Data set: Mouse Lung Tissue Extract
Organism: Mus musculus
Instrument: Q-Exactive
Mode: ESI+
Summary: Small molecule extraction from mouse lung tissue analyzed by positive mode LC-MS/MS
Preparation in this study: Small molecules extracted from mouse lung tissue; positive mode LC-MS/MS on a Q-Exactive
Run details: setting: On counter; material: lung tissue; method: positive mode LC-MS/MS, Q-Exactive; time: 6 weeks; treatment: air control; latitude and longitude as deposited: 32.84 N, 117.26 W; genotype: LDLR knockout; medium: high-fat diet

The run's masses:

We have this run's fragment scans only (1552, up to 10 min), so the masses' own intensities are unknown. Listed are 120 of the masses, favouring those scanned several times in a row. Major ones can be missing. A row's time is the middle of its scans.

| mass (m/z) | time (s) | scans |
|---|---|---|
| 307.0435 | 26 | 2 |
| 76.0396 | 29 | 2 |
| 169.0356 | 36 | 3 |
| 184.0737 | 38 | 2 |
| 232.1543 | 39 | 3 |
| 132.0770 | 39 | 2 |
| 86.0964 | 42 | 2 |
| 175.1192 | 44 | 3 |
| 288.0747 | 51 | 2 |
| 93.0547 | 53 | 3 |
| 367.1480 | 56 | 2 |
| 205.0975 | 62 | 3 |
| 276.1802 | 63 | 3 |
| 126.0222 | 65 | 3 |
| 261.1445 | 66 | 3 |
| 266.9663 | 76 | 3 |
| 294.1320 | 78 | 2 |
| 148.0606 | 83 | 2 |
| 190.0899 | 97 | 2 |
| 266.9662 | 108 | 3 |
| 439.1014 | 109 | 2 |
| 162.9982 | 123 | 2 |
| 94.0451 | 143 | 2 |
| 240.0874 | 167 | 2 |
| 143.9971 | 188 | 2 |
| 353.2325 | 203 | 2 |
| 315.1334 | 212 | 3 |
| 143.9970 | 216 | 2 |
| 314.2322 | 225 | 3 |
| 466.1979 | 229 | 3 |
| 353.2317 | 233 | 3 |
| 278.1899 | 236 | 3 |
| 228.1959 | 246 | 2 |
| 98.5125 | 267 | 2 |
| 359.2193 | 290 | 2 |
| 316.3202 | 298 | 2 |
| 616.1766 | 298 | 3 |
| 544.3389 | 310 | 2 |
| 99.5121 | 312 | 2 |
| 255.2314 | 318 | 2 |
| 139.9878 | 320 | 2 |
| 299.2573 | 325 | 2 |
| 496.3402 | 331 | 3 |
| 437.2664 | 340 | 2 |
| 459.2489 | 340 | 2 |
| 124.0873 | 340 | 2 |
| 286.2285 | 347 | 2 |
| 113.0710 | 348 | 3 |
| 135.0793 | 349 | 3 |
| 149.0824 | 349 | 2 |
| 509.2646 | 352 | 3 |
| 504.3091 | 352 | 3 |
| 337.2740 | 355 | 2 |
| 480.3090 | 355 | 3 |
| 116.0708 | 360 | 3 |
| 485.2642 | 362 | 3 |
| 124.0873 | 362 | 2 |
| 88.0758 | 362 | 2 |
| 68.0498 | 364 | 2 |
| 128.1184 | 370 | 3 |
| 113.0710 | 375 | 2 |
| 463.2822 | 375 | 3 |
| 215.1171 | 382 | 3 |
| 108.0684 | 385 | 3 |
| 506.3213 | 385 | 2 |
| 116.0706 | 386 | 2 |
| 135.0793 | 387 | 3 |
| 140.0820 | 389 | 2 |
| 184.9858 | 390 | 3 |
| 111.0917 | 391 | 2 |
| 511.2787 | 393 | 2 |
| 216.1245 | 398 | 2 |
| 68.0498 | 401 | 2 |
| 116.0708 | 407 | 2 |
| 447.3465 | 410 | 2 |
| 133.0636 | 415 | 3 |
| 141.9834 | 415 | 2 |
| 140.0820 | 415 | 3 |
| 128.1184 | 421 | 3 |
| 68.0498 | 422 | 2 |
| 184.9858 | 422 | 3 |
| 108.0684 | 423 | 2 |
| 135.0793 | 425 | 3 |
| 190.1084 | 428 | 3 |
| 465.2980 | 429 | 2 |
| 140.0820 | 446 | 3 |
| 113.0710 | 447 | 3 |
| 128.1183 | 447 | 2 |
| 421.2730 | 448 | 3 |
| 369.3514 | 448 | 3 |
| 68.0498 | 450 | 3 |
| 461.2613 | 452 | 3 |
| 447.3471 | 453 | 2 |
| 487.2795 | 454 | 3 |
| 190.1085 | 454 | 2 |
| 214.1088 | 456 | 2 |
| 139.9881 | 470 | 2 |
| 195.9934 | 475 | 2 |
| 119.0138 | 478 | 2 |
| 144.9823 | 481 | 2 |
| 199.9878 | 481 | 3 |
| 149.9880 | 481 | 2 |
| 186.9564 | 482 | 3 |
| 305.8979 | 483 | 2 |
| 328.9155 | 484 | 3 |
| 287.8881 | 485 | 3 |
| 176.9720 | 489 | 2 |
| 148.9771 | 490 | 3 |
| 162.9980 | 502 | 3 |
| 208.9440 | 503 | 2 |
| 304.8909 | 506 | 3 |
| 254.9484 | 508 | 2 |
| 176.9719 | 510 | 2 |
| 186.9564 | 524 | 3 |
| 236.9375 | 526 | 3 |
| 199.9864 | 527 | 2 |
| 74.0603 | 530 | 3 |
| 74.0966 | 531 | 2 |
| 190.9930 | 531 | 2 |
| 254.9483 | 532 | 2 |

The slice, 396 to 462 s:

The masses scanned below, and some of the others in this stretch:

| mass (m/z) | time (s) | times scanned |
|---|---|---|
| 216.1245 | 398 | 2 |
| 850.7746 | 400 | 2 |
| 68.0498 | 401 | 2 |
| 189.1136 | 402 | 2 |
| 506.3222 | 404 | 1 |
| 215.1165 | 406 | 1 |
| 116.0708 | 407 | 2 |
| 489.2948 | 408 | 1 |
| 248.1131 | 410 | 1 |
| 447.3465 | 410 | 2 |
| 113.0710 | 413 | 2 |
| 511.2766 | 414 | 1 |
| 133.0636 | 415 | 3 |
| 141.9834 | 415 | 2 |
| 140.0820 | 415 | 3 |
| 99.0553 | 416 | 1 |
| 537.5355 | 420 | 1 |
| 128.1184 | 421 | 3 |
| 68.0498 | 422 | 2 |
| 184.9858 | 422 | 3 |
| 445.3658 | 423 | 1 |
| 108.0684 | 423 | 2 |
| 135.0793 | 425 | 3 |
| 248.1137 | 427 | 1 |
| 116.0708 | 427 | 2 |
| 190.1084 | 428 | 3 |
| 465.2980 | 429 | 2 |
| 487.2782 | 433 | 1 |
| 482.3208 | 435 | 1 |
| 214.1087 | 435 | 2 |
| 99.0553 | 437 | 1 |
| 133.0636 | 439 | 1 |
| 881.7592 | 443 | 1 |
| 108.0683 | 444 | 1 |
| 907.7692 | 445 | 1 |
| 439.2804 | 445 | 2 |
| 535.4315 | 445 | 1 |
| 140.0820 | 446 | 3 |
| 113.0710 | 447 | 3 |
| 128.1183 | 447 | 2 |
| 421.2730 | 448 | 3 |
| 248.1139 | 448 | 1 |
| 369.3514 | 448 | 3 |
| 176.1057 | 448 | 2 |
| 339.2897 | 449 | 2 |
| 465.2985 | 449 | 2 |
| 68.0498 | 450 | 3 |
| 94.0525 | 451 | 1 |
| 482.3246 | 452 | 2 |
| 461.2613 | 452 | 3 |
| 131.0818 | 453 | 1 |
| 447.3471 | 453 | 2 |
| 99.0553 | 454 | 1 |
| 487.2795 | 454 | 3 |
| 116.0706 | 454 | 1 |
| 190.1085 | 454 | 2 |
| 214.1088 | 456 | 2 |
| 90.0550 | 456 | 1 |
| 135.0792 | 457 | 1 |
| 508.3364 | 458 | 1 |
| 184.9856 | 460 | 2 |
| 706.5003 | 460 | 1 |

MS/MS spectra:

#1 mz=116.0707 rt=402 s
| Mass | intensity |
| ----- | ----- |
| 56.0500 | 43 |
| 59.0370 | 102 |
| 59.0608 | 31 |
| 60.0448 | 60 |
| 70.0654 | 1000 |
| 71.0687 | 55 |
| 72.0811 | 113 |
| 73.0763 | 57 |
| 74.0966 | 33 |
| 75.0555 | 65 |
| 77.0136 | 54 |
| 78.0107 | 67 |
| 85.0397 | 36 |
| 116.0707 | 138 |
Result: [M+H]+ of C5H9NO2, probably Proline, O=C(O)C1CCCN1.
Fragment ions:
116.0707: C5H10NO2+ precursor
72.0811: C4H10N+ loss of CO2
70.0654: C4H8N+ pyrrolinium (proline/pyrrolidine immonium)
60.0448: C2H6NO+ loss of C3H4O
56.0500: C3H6N+ loss of C2H4O2
Candidates for C5H9NO2 [M+H]+, with the chance of each:
Proline, O=C(O)C1CCCN1: 0.71
2-(prop-1-enylamino)acetic acid, CC=CNCC(=O)O: 0.05
other: 0.24

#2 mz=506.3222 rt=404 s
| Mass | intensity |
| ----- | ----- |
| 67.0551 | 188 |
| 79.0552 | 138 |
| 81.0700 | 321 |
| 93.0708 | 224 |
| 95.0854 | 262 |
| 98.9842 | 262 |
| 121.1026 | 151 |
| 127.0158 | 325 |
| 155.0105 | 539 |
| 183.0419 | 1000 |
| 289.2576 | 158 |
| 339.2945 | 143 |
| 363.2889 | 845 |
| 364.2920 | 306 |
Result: Tentative composition C25H49NO7P+. This ion alone may not settle the call.
Fragment ions:
363.2889: C23H39O3+
339.2945: C24H37N+•
183.0419: C5H12O5P+
155.0105: C3H8O5P+
127.0158: C2H8O4P+
98.9842: H4O4P+
95.0854: C7H11+
93.0708: C7H9+
81.0700: C6H9+
79.0552: C6H7+
67.0551: C5H7+

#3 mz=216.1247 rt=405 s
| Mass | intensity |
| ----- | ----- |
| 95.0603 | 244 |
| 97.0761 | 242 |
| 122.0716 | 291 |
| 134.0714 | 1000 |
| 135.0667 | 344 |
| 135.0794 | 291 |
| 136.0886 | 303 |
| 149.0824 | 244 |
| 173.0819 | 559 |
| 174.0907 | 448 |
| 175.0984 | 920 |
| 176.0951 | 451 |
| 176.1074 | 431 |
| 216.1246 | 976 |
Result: Tentative composition C11H14N5+. The call may need more than this one scan.
Fragment ions:
216.1246: C11H14N5+ precursor
175.0984: C9H11N4+ loss of C2H3N
174.0907: C9H10N4+•
173.0819: C9H9N4+ loss of C2H5N
149.0824: C7H9N4+ loss of C4H5N
135.0794: C7H9N3+•
135.0667: C6H7N4+ loss of C5H7N
134.0714: C7H8N3+ loss of C4H6N2
122.0716: C6H8N3+ loss of C5H6N2
97.0761: C5H9N2+ loss of C6H5N3
95.0603: C5H7N2+ loss of C6H7N3

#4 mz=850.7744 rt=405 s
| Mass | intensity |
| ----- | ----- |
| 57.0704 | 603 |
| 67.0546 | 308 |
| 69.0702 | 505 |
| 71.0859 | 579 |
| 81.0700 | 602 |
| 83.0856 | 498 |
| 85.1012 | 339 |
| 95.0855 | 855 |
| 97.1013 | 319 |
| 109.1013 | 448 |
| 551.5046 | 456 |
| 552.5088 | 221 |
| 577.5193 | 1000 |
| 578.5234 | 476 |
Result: Tentative composition C53H102NO6+.

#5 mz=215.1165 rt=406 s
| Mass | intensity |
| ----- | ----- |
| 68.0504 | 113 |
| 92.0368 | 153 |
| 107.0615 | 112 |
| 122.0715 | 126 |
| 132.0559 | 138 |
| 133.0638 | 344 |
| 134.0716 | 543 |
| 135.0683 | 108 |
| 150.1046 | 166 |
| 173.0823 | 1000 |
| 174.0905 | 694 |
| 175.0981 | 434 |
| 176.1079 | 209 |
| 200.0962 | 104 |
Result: Fragments with one fitting formula: 68.0504 C4H6N+.

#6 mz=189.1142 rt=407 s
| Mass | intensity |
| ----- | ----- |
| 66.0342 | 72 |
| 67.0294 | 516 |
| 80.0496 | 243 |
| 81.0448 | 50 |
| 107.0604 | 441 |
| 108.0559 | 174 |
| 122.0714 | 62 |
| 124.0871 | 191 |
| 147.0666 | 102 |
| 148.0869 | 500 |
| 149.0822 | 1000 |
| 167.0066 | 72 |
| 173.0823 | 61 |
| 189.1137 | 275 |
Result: Tentative composition C10H13N4+.
Fragment ions:
189.1137: C10H13N4+ precursor
173.0823: C9H9N4+ loss of CH4
149.0822: C7H9N4+ loss of C3H4
148.0869: C8H10N3+ loss of C2H3N
147.0666: C7H7N4+ loss of C3H6
124.0871: C6H10N3+ loss of C4H3N
122.0714: C6H8N3+ loss of C4H5N
108.0559: C5H6N3+ loss of C5H7N
107.0604: C6H7N2+ loss of C4H6N2
81.0448: C4H5N2+ loss of C6H8N2
80.0496: C5H6N+ loss of C5H7N3
67.0294: C3H3N2+ loss of C7H10N2
66.0342: C4H4N+ loss of C6H9N3

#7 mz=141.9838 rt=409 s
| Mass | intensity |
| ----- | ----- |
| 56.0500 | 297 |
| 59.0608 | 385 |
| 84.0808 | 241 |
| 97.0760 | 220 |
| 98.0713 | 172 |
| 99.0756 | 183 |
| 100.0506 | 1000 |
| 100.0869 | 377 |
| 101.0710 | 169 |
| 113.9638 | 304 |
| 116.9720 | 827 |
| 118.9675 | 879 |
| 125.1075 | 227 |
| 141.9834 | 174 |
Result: Unknown.

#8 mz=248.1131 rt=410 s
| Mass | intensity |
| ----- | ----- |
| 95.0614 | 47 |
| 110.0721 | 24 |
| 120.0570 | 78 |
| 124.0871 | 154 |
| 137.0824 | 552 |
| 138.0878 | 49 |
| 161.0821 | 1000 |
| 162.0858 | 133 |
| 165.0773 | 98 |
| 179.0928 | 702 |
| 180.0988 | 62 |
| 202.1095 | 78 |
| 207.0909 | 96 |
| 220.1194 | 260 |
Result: Tentative composition C11H14N5O2+.
Fragment ions:
220.1194: C10H14N5O+ loss of CO
202.1095: C10H12N5+ loss of CH2O2
179.0928: C8H11N4O+ loss of C3H3NO
165.0773: C7H9N4O+ loss of C4H5NO
161.0821: C8H9N4+ loss of C3H5NO2
137.0824: C6H9N4+ loss of C5H5NO2
124.0871: C6H10N3+ loss of C5H4N2O2
95.0614: C5H7N2+ loss of C6H7N3O2

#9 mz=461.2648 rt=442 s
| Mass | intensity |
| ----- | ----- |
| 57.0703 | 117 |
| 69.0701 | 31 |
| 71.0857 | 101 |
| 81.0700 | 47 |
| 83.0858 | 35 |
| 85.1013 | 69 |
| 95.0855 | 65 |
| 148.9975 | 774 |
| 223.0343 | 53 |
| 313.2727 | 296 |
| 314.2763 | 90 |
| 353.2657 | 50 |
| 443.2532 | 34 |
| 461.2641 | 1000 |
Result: Tentatively CCCCCCCCCCCCCCCC(=O)OCC(O)COP(=O)(O)OCC or a related isomer (C21H43O7P, [M+Na]+).
Fragment ions:
461.2641: C21H43NaO7P+ precursor
443.2532: C21H41NaO6P+ loss of H2O
353.2657: C19H38NaO4+ loss of C2H5O3P
313.2727: C19H37O3+ loss of C2H6NaO4P
223.0343: C5H13NaO6P+
148.9975: C2H7NaO4P+
95.0855: C7H11+
85.1013: C6H13+
83.0858: C6H11+
81.0700: C6H9+
71.0857: C5H11+
69.0701: C5H9+
57.0703: C4H9+

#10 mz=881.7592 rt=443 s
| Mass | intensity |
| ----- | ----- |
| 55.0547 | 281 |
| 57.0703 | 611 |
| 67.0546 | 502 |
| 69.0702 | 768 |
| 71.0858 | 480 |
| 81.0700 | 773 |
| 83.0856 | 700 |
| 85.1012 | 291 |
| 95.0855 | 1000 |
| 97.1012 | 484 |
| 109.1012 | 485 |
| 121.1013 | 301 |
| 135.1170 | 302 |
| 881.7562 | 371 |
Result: Likely formula C55H102O6 ([M+Na]+, ion C55H102NaO6+).
Fragment ions:
881.7562: C55H102NaO6+ precursor
135.1170: C10H15+
121.1013: C9H13+
109.1012: C8H13+
97.1012: C7H13+
95.0855: C7H11+
85.1012: C6H13+
83.0856: C6H11+
81.0700: C6H9+
71.0858: C5H11+
69.0702: C5H9+
67.0546: C5H7+
57.0703: C4H9+
55.0547: C4H7+

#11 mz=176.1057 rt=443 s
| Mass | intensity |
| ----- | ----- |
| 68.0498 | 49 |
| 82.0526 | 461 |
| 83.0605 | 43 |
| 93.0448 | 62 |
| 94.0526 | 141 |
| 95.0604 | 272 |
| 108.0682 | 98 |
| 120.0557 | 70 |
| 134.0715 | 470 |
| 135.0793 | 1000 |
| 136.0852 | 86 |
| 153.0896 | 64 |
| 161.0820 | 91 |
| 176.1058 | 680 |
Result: Tentative composition C11H14NO+. The call may need more than this one scan.

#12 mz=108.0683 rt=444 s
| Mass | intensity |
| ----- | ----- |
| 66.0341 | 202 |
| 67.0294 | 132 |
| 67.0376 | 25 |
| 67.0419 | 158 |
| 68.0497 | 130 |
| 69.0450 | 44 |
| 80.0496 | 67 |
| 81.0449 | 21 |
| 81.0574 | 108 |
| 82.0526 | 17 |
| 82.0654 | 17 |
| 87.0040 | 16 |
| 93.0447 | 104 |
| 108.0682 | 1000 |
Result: Mass differences fit HCN to 81.0574. Fragments with one fitting formula: 93.0447 C5H5N2+, 81.0449 C4H5N2+, 80.0496 C5H6N+, 69.0450 C3H5N2+, 68.0497 C4H6N+, 67.0294 C3H3N2+, 66.0341 C4H4N+.

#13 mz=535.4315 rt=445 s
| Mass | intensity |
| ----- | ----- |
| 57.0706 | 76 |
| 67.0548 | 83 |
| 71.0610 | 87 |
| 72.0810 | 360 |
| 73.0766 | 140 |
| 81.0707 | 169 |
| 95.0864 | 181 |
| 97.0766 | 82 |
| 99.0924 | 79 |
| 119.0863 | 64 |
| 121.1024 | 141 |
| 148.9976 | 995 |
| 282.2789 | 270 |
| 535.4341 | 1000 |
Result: Fragments with one fitting formula: 121.1024 C9H13+, 119.0863 C9H11+, 99.0924 C5H11N2+, 97.0766 C5H9N2+, 95.0864 C7H11+, 81.0707 C6H9+, 73.0766 C3H9N2+, 72.0810 C4H10N+, 71.0610 C3H7N2+, 67.0548 C5H7+, 57.0706 C4H9+.

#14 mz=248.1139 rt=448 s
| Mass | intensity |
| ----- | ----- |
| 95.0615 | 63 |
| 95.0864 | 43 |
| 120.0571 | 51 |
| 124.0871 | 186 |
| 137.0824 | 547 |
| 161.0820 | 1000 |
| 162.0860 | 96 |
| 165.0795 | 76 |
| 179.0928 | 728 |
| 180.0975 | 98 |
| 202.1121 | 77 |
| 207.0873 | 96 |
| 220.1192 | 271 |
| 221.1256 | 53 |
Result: Tentative composition C11H14N5O2+.
Fragment ions:
220.1192: C10H14N5O+ loss of CO
207.0873: C9H11N4O2+ loss of C2H3N
179.0928: C8H11N4O+ loss of C3H3NO
161.0820: C8H9N4+ loss of C3H5NO2
137.0824: C6H9N4+ loss of C5H5NO2
124.0871: C6H10N3+ loss of C5H4N2O2
95.0864: C7H11+ loss of C4H3N5O2
95.0615: C5H7N2+ loss of C6H7N3O2

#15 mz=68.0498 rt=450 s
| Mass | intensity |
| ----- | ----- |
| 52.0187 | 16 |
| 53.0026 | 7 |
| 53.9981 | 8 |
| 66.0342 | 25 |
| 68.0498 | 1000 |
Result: Likely formula C4H5N ([M+H]+, ion C4H6N+).

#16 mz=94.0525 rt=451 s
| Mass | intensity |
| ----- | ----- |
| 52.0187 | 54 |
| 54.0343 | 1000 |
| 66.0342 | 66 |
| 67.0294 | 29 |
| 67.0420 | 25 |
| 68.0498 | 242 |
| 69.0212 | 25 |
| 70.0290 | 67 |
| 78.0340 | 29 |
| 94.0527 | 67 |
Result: Fragments with one fitting formula: 66.0342 C4H4N+, 54.0343 C3H4N+, 52.0187 C3H2N+.

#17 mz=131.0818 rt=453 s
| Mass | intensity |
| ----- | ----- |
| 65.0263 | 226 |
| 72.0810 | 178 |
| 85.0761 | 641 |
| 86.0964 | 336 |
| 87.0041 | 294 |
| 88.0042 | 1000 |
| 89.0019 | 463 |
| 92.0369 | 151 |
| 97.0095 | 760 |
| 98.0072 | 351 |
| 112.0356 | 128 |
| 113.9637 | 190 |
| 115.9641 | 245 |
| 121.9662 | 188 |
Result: Tentative composition C5H11N2O2+. Some main peaks are unassigned, so the spectrum may be mixed.

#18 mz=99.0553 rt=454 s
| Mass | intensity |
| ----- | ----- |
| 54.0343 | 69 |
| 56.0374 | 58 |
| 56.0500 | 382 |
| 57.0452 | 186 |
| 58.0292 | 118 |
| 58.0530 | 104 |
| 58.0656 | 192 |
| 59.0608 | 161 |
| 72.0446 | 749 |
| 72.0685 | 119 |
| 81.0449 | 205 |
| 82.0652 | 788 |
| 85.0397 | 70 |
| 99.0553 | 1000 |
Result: Likely formula C4H6N2O ([M+H]+, ion C4H7N2O+).
Fragment ions:
99.0553: C4H7N2O+ precursor
85.0397: C3H5N2O+ loss of CH2
81.0449: C4H5N2+ loss of H2O
72.0446: C3H6NO+ loss of HCN
58.0292: C2H4NO+ loss of C2H3N
57.0452: C2H5N2+ loss of C2H2O
56.0500: C3H6N+ loss of HNCO
54.0343: C3H4N+ loss of CH3NO

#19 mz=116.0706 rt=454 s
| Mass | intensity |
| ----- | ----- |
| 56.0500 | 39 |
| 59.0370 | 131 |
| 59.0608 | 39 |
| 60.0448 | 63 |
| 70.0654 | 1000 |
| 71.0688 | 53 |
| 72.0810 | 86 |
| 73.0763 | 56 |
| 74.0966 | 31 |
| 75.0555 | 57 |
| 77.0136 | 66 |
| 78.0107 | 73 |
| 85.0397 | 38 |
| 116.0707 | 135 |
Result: [M+H]+ of C5H9NO2, probably Proline, O=C(O)C1CCCN1.
Fragment ions:
116.0707: C5H10NO2+ precursor
72.0810: C4H10N+ loss of CO2
70.0654: C4H8N+ pyrrolinium (proline/pyrrolidine immonium)
60.0448: C2H6NO+ loss of C3H4O
Candidates for C5H9NO2 [M+H]+, with the chance of each:
Proline, O=C(O)C1CCCN1: 0.71
2-(prop-1-enylamino)acetic acid, CC=CNCC(=O)O: 0.05
other: 0.24

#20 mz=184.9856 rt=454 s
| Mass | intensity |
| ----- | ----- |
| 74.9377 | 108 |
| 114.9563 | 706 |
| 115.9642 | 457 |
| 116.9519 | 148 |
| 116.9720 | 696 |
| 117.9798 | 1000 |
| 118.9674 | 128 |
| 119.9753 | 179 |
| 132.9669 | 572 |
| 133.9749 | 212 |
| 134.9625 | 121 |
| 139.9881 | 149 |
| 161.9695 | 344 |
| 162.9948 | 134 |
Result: Likely inorganic or metal-containing ion.

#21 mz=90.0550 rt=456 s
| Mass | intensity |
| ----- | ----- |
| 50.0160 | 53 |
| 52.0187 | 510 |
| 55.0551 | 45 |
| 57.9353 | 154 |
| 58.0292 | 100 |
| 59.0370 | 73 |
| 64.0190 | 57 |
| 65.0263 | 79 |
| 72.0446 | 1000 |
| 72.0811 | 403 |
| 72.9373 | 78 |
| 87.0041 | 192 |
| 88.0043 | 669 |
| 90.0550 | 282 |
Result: Likely formula C3H7NO2 ([M+H]+, ion C3H8NO2+).

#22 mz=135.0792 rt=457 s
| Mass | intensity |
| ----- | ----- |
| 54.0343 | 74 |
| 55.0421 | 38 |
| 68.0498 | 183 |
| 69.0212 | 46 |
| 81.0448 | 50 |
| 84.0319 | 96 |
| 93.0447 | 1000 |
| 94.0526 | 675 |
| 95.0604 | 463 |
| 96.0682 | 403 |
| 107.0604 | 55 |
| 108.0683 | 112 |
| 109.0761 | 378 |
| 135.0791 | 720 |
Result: Mass differences fit HCN to 108.0683. Fragments with one fitting formula: 107.0604 C6H7N2+, 95.0604 C5H7N2+, 93.0447 C5H5N2+, 68.0498 C4H6N+.

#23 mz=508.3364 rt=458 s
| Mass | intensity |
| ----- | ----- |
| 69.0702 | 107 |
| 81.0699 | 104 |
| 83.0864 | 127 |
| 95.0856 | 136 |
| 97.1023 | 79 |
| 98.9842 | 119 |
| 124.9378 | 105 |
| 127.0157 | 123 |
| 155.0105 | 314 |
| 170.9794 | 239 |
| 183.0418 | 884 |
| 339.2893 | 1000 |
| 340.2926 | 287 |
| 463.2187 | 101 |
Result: Tentative composition C25H51NO7P+.
Fragment ions:
339.2893: C21H39O3+ loss of C4H12NO4P
183.0418: C5H12O5P+
155.0105: C3H8O5P+
127.0157: C2H8O4P+
98.9842: H4O4P+
97.1023: C7H13+
95.0856: C7H11+
83.0864: C6H11+
81.0699: C6H9+
69.0702: C5H9+

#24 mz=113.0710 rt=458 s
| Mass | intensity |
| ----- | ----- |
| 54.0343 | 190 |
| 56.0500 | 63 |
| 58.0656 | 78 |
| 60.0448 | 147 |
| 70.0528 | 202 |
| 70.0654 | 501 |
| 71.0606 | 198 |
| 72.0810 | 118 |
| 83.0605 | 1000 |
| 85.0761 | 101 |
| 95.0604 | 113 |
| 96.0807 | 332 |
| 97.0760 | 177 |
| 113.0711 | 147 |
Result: Likely formula C5H8N2O ([M+H]+, ion C5H9N2O+).
Fragment ions:
113.0711: C5H9N2O+ precursor
95.0604: C5H7N2+ loss of H2O
85.0761: C4H9N2+ loss of CO
83.0605: C4H7N2+ loss of CH2O
71.0606: C3H7N2+ loss of C2H2O
70.0654: C4H8N+ loss of HNCO
60.0448: C2H6NO+ loss of C3H3N
58.0656: C3H8N+ loss of C2HNO
56.0500: C3H6N+ loss of C2H3NO
54.0343: C3H4N+ loss of C2H5NO

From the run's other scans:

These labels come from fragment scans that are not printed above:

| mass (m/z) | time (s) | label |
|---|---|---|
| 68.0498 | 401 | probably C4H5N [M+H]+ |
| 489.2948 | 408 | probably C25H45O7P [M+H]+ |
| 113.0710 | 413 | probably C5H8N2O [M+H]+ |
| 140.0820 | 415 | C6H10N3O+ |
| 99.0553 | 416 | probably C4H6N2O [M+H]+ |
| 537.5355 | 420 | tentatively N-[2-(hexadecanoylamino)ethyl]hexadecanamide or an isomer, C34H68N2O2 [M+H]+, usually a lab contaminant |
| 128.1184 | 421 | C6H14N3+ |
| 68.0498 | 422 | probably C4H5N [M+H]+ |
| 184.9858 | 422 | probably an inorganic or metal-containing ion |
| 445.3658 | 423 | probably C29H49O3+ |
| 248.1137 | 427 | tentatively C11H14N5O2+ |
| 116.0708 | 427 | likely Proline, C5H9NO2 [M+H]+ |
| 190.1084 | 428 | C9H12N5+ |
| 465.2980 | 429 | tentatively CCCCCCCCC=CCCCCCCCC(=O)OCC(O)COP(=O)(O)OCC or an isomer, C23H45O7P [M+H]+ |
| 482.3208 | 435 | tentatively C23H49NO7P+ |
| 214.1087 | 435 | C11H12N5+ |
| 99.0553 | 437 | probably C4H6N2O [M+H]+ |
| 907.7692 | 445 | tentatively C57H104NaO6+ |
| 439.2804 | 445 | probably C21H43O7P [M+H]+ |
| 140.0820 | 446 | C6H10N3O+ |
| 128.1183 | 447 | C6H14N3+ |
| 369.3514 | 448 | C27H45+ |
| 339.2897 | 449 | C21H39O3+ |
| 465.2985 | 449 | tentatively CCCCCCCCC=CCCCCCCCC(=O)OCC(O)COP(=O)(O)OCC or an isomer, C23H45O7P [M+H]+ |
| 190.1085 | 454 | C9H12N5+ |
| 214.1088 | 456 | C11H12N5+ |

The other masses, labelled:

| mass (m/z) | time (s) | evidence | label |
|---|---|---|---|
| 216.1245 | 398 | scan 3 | tentatively C11H14N5+ |
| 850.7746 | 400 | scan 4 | perhaps an isotope peak of C53H102NO6+ |
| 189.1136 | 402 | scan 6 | tentatively C10H13N4+ |
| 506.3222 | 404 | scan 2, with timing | probably [M+NH4]+ of the molecule that gives 489.2948 (C25H45O7P) |
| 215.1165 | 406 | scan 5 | unassigned |
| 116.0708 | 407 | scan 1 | likely Proline, C5H9NO2 [M+H]+ |
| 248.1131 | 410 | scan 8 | tentatively C11H14N5O2+ |
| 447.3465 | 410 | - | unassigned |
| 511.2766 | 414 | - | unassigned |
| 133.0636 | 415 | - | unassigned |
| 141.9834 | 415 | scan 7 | unassigned |
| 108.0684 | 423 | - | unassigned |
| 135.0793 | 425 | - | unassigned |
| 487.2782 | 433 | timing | probably [M+Na]+ of the molecule that gives 465.2980 (tentatively CCCCCCCCC=CCCCCCCCC(=O)OCC(O)COP(=O)(O)OCC or an isomer) |
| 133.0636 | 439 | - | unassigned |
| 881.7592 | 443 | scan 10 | probably C55H102O6 [M+Na]+ |
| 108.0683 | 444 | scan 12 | unassigned |
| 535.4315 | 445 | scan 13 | unassigned |
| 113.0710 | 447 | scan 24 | probably C5H8N2O [M+H]+ |
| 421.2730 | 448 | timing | probably [M+H-H2O]+ of the molecule that gives 439.2804 (C21H43O7P) |
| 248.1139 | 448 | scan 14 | tentatively C11H14N5O2+ |
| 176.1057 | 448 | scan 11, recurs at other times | tentatively C11H14NO+ (perhaps background, or a peak's tail) |
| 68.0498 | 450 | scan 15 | probably C4H5N [M+H]+ |
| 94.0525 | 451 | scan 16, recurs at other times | unassigned (perhaps background, or a peak's tail) |
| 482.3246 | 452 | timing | probably [M+NH4]+ of the molecule that gives 465.2985 (tentatively CCCCCCCCC=CCCCCCCCC(=O)OCC(O)COP(=O)(O)OCC or an isomer) |
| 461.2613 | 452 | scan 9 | tentatively CCCCCCCCCCCCCCCC(=O)OCC(O)COP(=O)(O)OCC or an isomer, C21H43O7P [M+Na]+ |
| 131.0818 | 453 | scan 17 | tentatively C5H11N2O2+ (the spectrum may be mixed) |
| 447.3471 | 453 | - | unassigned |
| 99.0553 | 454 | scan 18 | probably C4H6N2O [M+H]+ |
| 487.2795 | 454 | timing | probably [M+Na]+ of the molecule that gives 465.2985 (tentatively CCCCCCCCC=CCCCCCCCC(=O)OCC(O)COP(=O)(O)OCC or an isomer) |
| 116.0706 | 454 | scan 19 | likely Proline, C5H9NO2 [M+H]+ |
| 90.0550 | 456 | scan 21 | probably C3H7NO2 [M+H]+ |
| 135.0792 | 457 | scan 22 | unassigned |
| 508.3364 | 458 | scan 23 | tentatively C25H51NO7P+ |
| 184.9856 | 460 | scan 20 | probably an inorganic or metal-containing ion |
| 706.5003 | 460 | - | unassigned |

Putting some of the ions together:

- At 408 s, 2 masses probably come from one molecule, C25H45O7P: 489.2948 [M+H]+ and 506.3222 [M+NH4]+.
- At 429 s, 2 masses probably come from one molecule, tentatively CCCCCCCCC=CCCCCCCCC(=O)OCC(O)COP(=O)(O)OCC or an isomer (C23H45O7P): 465.2980 [M+H]+ and 487.2782 [M+Na]+.
- At 445 s, 2 masses probably come from one molecule, C21H43O7P: 439.2804 [M+H]+ and 421.2730 [M+H-H2O]+.
- At 449 s, 3 masses probably come from one molecule, tentatively CCCCCCCCC=CCCCCCCCC(=O)OCC(O)COP(=O)(O)OCC or an isomer (C23H45O7P): 465.2985 [M+H]+, 487.2795 [M+Na]+ and 482.3246 [M+NH4]+.